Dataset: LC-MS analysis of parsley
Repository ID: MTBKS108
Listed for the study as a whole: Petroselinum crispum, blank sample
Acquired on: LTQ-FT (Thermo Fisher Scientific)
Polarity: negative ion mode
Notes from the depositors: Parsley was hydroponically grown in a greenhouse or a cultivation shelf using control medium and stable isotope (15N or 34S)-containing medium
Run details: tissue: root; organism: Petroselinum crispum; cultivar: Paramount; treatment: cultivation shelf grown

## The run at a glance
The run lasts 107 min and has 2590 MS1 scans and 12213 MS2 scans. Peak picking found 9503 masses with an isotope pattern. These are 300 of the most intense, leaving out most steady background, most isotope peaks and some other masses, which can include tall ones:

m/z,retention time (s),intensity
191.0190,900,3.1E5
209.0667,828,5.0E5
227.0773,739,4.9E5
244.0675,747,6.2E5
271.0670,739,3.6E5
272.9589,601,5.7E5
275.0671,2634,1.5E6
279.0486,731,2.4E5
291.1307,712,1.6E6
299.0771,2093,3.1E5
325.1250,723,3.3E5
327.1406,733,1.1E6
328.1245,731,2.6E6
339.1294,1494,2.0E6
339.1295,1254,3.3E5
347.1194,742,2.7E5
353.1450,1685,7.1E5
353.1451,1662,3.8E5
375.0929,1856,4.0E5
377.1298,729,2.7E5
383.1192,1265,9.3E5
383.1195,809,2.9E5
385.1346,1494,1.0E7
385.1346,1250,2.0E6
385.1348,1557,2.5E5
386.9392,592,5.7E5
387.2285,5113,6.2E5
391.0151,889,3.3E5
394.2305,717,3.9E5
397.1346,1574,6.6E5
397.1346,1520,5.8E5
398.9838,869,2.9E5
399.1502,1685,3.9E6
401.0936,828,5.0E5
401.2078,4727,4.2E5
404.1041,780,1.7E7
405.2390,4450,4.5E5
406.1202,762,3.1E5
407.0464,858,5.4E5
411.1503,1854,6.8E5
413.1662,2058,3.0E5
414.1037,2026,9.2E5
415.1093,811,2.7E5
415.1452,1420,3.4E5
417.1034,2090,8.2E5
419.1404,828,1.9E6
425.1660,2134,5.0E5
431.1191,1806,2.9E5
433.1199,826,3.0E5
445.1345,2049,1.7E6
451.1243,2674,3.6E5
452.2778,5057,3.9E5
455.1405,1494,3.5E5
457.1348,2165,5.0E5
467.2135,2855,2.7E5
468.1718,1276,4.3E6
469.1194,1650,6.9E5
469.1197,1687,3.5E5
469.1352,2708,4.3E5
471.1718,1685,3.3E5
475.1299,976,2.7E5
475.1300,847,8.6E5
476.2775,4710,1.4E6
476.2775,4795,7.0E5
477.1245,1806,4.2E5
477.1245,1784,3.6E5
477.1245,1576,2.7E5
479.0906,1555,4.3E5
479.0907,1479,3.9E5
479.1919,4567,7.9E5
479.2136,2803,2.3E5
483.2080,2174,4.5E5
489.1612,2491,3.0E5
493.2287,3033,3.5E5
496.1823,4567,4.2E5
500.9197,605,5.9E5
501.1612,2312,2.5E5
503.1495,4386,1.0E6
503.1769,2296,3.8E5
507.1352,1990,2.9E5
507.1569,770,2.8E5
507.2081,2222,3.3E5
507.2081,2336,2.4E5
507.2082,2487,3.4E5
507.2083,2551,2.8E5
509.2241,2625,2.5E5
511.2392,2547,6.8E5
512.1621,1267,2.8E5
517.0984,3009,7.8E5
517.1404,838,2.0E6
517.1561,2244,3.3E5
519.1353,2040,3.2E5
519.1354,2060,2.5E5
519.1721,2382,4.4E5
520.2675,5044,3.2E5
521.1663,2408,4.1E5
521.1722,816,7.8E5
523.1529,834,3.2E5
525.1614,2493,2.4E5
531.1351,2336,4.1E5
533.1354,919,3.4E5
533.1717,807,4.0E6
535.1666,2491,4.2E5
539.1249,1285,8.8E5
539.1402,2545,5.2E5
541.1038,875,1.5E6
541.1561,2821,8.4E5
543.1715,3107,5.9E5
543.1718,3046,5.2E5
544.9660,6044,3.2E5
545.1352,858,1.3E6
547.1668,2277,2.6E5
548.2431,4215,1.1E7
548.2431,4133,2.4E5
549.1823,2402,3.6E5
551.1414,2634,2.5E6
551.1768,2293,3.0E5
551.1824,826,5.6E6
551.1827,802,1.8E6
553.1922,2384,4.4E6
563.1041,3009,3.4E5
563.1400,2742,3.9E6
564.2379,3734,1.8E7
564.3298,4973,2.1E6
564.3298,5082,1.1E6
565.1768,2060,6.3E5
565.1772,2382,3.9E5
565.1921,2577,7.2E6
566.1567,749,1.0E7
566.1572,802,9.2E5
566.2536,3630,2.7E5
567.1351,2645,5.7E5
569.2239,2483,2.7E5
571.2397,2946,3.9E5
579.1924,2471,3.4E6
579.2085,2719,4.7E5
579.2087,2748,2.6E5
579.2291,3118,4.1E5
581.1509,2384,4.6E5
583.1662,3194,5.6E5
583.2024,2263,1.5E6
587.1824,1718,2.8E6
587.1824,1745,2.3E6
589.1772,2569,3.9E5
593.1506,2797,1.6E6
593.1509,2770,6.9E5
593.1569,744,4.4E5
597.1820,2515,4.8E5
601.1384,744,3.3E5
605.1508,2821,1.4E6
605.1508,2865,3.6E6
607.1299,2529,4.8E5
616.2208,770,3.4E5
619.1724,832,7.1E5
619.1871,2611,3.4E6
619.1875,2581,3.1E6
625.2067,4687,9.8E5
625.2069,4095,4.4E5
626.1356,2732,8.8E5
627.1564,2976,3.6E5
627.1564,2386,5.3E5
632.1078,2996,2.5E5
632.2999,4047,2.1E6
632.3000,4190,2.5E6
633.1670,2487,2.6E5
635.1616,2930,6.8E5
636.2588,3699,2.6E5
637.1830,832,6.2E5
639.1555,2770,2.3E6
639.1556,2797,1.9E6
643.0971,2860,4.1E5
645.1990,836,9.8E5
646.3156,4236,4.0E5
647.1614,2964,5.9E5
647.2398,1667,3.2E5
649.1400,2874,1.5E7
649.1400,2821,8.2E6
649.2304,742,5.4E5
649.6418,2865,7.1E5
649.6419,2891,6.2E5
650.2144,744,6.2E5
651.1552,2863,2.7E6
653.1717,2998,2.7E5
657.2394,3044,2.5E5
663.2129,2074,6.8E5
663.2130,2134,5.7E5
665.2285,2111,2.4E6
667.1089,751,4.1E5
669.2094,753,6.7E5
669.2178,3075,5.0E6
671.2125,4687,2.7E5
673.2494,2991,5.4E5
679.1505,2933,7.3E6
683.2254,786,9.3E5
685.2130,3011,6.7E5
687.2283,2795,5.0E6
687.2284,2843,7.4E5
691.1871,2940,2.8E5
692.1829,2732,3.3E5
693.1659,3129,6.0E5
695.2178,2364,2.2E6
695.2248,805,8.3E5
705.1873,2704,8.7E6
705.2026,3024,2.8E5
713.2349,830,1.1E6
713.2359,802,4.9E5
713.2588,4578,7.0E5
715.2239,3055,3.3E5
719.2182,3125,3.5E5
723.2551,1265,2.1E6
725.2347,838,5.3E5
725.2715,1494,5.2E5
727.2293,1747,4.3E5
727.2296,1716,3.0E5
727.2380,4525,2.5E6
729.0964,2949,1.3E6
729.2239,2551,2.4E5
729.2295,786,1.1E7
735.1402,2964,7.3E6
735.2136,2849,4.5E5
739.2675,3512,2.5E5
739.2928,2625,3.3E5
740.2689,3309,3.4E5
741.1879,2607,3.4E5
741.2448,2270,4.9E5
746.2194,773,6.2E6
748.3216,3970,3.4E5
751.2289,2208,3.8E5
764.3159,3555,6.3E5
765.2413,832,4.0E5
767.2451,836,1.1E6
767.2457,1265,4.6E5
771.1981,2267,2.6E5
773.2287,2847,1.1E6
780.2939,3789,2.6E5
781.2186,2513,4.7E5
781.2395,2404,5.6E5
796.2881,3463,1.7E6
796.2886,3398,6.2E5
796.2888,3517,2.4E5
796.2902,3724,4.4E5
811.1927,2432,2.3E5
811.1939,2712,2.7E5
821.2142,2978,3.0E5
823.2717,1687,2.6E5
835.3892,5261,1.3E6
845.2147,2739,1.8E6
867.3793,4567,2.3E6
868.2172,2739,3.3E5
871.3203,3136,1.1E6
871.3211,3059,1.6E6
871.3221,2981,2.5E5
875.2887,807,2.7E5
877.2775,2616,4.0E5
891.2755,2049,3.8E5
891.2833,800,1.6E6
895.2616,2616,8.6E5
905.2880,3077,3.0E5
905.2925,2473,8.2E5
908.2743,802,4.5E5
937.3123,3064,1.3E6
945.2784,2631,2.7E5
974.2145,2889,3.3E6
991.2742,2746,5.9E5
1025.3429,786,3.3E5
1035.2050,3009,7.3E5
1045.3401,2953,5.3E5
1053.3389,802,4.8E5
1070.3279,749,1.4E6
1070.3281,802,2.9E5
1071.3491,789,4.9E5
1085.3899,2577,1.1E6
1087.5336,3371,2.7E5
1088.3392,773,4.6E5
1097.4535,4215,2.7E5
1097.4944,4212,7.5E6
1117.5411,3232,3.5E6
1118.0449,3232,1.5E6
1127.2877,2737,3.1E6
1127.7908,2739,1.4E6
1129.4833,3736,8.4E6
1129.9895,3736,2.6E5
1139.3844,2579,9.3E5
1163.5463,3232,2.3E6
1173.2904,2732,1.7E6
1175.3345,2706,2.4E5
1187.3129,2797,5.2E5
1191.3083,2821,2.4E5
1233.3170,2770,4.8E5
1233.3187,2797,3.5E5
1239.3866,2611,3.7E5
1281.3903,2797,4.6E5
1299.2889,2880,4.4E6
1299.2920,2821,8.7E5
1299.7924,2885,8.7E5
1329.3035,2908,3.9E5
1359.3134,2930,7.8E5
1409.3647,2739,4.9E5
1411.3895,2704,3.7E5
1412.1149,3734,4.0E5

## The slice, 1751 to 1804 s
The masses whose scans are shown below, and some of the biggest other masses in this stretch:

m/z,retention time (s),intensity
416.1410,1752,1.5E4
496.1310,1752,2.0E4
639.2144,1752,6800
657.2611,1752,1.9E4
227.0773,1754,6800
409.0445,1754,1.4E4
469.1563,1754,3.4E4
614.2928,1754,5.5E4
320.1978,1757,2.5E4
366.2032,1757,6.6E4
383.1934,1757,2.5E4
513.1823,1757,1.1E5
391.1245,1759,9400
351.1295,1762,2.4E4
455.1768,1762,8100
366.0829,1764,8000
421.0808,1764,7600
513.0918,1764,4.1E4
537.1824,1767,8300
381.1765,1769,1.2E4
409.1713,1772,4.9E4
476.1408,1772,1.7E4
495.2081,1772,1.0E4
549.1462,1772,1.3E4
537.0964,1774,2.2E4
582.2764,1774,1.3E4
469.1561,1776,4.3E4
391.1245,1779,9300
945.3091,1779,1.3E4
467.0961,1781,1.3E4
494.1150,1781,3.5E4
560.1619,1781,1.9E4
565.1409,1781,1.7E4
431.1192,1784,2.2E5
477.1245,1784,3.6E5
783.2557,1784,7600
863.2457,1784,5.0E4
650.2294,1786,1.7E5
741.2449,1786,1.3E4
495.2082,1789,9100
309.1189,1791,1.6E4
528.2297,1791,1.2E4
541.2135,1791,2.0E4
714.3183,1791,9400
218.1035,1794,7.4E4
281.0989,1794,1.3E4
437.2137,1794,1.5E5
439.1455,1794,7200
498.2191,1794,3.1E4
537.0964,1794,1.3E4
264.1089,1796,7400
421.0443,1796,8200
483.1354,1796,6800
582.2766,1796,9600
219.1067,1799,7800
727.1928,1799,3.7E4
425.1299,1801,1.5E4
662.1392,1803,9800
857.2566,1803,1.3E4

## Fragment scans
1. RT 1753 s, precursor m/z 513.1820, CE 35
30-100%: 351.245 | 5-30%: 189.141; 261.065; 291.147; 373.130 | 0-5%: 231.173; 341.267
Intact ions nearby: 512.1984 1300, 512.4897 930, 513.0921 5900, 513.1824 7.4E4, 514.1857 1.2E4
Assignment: Composition C20H33O15-; not identified further. This scan alone may not settle the call. Some main peaks are unassigned, so the spectrum may be mixed.

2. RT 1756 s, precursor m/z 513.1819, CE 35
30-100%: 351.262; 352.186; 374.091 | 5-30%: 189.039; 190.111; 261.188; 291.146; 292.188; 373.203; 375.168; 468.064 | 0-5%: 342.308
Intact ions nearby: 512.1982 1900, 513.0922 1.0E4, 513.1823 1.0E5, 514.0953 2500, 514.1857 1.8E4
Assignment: Composition C20H33O15-; not identified further. This scan alone may not settle the call.

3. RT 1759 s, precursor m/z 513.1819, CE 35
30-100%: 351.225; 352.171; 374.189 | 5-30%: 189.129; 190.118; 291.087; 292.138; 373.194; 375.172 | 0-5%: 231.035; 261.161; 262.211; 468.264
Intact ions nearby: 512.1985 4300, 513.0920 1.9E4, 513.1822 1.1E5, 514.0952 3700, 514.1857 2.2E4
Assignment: Composition C20H33O15-; not identified further. This scan alone may not settle the call.

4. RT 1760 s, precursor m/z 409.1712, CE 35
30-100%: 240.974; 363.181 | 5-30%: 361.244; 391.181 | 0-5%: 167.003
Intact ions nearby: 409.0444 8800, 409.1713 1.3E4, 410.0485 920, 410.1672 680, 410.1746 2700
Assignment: Composition C17H29O11-; not identified further. This scan alone may not settle the call. Some main peaks are unassigned, so the spectrum may be mixed.

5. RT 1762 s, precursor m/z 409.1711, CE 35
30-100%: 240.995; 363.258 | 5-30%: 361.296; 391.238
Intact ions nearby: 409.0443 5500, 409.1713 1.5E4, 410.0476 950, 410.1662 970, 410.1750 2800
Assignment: Composition C17H29O11-; not identified further. This scan alone may not settle the call. Some main peaks are unassigned, so the spectrum may be mixed.

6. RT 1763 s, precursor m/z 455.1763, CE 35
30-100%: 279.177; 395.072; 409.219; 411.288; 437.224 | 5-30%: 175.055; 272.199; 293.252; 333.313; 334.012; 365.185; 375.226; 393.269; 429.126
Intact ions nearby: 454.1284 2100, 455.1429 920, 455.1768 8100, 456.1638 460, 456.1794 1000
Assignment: Best ion formula, uncertain: C18H31O13-. Another ion of the same compound would help confirm this. Some main peaks are unassigned, so the spectrum may be mixed.

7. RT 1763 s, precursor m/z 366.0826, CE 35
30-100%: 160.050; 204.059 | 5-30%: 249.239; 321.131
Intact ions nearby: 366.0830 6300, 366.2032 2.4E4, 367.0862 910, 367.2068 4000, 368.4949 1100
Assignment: Unassigned. The spectrum may be mixed.

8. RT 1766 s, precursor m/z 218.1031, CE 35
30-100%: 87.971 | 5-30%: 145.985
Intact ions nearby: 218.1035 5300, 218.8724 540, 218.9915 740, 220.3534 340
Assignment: Best ion formula, uncertain: C9H16NO5-. Some main peaks are unassigned, so the spectrum may be mixed.

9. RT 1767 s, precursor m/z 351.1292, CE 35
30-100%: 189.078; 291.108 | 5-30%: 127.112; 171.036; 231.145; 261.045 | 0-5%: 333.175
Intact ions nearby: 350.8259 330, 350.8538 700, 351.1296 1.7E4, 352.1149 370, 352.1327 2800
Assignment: Composition C14H23O10-; not identified further. This scan alone may not settle the call.

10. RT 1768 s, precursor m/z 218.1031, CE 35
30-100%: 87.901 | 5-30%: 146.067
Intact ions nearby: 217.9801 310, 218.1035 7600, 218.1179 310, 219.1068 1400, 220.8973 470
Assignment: Best ion formula, uncertain: C9H16NO5-. This scan alone may not settle the call. Some main peaks are unassigned, so the spectrum may be mixed.

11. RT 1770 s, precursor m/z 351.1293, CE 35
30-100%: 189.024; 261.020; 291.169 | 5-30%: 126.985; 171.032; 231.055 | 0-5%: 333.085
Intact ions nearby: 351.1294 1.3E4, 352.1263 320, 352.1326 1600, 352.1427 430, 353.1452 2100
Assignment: Composition C14H23O10-; not identified further. This scan alone may not settle the call. Some main peaks are unassigned, so the spectrum may be mixed.

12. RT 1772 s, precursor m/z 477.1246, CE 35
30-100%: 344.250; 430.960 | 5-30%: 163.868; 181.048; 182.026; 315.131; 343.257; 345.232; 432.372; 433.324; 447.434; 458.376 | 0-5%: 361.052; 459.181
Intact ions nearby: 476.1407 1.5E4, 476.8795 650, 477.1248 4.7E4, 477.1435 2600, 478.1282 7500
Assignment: Best ion formula, uncertain: C19H25O14-. Some main peaks are unassigned, so the spectrum may be mixed.

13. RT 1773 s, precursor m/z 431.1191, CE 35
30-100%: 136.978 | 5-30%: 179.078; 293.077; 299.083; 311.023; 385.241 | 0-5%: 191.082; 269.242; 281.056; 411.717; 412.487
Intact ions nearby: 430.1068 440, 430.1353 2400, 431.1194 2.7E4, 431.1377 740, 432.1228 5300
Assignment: Elutes with scan 12, and together they fit one molecule, C18H24O12, as [M+HCOO]- there and [M-H]- here. That would make the ion C18H23O12-.

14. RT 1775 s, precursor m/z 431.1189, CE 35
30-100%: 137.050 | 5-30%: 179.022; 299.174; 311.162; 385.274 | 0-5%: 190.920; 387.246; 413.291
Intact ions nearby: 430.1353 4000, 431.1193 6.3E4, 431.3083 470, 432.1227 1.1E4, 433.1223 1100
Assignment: Elutes with scan 12, and together they fit one molecule, C18H24O12, as [M+HCOO]- there and [M-H]- here. So this ion is probably C18H23O12-.

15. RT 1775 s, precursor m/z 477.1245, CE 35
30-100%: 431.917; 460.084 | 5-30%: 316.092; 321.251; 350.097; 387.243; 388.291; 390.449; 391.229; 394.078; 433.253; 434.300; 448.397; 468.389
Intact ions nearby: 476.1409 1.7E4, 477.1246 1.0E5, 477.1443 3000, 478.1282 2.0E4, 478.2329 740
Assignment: Best ion formula, uncertain: C19H25O14-. This scan alone may not settle the call. Some main peaks are unassigned, so the spectrum may be mixed.

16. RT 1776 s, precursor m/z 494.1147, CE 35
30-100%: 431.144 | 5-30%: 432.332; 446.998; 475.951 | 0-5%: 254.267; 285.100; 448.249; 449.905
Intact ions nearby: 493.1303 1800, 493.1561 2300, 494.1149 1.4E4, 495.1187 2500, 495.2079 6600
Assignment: Comes out with scan 12, and the two masses fit one molecule, C18H24O12, as [M+HCOO]- there and [M+NO3]- here. Going by this scan only: Formula candidates: C26H19F3N3O2S- 0.08.

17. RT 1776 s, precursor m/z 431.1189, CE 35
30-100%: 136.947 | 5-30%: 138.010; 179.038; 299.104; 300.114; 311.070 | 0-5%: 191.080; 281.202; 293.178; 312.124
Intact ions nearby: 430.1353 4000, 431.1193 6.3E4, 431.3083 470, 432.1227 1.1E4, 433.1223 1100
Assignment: Elutes with scan 12, and together they fit one molecule, C18H24O12, as [M+HCOO]- there and [M-H]- here. That would make the ion C18H23O12-.

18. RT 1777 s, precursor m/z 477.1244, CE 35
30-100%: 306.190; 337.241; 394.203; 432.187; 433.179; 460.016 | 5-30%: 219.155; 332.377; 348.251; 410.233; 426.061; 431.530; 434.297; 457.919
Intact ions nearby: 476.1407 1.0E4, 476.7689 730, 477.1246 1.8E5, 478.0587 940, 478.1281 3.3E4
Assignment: Best ion formula, uncertain: C19H25O14-. Some main peaks are unassigned, so the spectrum may be mixed.

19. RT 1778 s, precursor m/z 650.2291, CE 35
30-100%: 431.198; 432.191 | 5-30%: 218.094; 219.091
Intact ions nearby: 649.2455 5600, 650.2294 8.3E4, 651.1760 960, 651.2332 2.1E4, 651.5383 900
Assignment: No confident match or formula.

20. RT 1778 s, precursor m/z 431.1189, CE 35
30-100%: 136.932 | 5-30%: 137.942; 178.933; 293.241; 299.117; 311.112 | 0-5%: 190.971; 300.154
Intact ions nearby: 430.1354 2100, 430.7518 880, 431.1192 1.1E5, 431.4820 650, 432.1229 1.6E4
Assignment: Elutes with scan 12, and together they fit one molecule, C18H24O12, as [M+HCOO]- there and [M-H]- here. So this ion is probably C18H23O12-.

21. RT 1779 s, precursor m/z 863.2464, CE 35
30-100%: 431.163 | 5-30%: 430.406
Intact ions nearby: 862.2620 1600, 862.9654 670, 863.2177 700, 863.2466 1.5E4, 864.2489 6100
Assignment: Best ion formula, uncertain: C36H47O24-. Another ion of the same compound would help confirm this. (p = 0.74).
Fragment ions:
431.163 C30H23O3-

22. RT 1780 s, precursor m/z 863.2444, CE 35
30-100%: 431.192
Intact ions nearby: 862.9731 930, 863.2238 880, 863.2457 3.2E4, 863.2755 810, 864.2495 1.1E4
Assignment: Best ion formula, uncertain: C36H47O24-. Another ion of the same compound would help confirm this. (p = 0.70).
Fragment ions:
431.192 C20H31O10-

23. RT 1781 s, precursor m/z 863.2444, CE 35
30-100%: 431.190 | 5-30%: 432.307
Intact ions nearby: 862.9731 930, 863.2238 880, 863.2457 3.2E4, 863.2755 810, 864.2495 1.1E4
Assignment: Best ion formula, uncertain: C36H47O24-. Another ion of the same compound would help confirm this.

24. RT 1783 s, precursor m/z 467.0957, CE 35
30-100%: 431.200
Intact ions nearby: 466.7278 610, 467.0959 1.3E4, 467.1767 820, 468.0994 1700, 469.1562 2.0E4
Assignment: Comes out with scan 12, and the two masses fit one molecule, C18H24O12, as [M+HCOO]- there and [M+Cl]- here. That would make the ion C18H24ClO12-.

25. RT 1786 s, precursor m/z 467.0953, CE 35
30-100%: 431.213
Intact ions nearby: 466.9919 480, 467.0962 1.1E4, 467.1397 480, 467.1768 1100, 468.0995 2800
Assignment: This mass peaks at the same time as that of scan 12, and together they fit one molecule, C18H24O12, as [M+HCOO]- there and [M+Cl]- here. So this ion is probably C18H24ClO12-.

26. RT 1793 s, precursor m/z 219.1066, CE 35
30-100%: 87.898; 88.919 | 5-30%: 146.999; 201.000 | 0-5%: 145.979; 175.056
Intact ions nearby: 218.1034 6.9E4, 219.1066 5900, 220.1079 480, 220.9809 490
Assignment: Composition C9H16NO5-; not identified further. What was isolated is the M+1 isotope of that ion.

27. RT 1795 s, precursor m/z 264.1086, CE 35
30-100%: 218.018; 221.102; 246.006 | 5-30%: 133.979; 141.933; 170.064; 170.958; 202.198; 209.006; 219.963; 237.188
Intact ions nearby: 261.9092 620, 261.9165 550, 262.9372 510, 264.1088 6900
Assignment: This mass peaks at the same time as that of scan 8, and together they fit one molecule, C9H17NO5, as [M-H]- there and [M+HCOO]- here. So this ion is probably C10H18NO7-.

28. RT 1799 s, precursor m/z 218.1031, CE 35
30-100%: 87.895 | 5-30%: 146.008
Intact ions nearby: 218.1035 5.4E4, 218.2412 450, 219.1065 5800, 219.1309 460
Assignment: Composition C9H16NO5-; not identified further. This scan alone may not settle the call. Some main peaks are unassigned, so the spectrum may be mixed.

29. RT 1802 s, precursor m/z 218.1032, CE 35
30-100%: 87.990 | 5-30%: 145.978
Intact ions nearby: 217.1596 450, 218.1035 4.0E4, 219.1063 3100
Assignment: Best ion formula, uncertain: C9H16NO5-. Some main peaks are unassigned, so the spectrum may be mixed.

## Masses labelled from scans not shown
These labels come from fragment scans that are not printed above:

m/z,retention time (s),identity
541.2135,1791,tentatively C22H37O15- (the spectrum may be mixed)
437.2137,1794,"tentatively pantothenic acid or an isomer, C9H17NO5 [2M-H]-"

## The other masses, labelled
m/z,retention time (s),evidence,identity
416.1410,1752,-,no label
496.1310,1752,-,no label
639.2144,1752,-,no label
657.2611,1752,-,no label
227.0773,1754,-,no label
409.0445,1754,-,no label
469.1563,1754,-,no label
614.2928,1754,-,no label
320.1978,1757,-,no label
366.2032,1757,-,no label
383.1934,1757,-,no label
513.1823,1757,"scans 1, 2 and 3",probably C20H33O15- (the spectrum may be mixed)
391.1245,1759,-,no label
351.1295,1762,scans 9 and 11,probably C14H23O10-
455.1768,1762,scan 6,tentatively C18H31O13- (the spectrum may be mixed)
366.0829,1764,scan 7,no label
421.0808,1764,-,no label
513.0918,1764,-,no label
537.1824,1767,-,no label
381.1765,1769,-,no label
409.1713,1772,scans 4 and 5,probably C17H29O11- (the spectrum may be mixed)
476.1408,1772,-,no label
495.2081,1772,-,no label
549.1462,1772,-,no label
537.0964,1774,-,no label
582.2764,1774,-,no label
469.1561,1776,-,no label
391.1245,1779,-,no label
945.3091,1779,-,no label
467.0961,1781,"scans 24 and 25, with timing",probably [M+Cl]- of the molecule that gives 477.1245 (tentatively C18H24O12)
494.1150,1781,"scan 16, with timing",probably [M+NO3]- of the molecule that gives 477.1245 (tentatively C18H24O12)
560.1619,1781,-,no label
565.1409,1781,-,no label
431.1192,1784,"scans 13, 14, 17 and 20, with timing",probably [M-H]- of the molecule that gives 477.1245 (tentatively C18H24O12)
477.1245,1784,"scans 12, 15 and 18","tentatively C19H25O14- (the spectrum may be mixed), which with 431.1192, 467.0961 and 494.1150 fits [M+HCOO]- of C18H24O12"
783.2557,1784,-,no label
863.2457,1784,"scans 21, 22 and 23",tentatively C36H47O24-
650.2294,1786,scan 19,no label
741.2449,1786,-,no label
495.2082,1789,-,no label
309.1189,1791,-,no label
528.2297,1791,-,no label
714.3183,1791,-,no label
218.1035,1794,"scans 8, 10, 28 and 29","tentatively C9H16NO5- (the spectrum may be mixed), which with 264.1089 and 281.0989 fits [M-H]- of C9H17NO5"
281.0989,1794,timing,probably [M+NO3]- of the molecule that gives 218.1035 (tentatively C9H17NO5)
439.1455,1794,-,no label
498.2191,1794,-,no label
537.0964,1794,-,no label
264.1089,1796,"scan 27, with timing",probably [M+HCOO]- of the molecule that gives 218.1035 (tentatively C9H17NO5)
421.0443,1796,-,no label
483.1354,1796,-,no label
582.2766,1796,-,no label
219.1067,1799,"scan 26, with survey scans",probably an isotope peak of 218.1035
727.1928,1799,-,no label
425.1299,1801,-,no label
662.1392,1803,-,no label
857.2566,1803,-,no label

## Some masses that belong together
- At 1784 s, 4 masses probably come from one molecule, C18H24O12: 477.1245 [M+HCOO]-, 431.1192 [M-H]-, 467.0961 [M+Cl]- and 494.1150 [M+NO3]-.
- At 1794 s, 3 masses probably come from one molecule, C9H17NO5: 218.1035 [M-H]-, 264.1089 [M+HCOO]- and 281.0989 [M+NO3]-.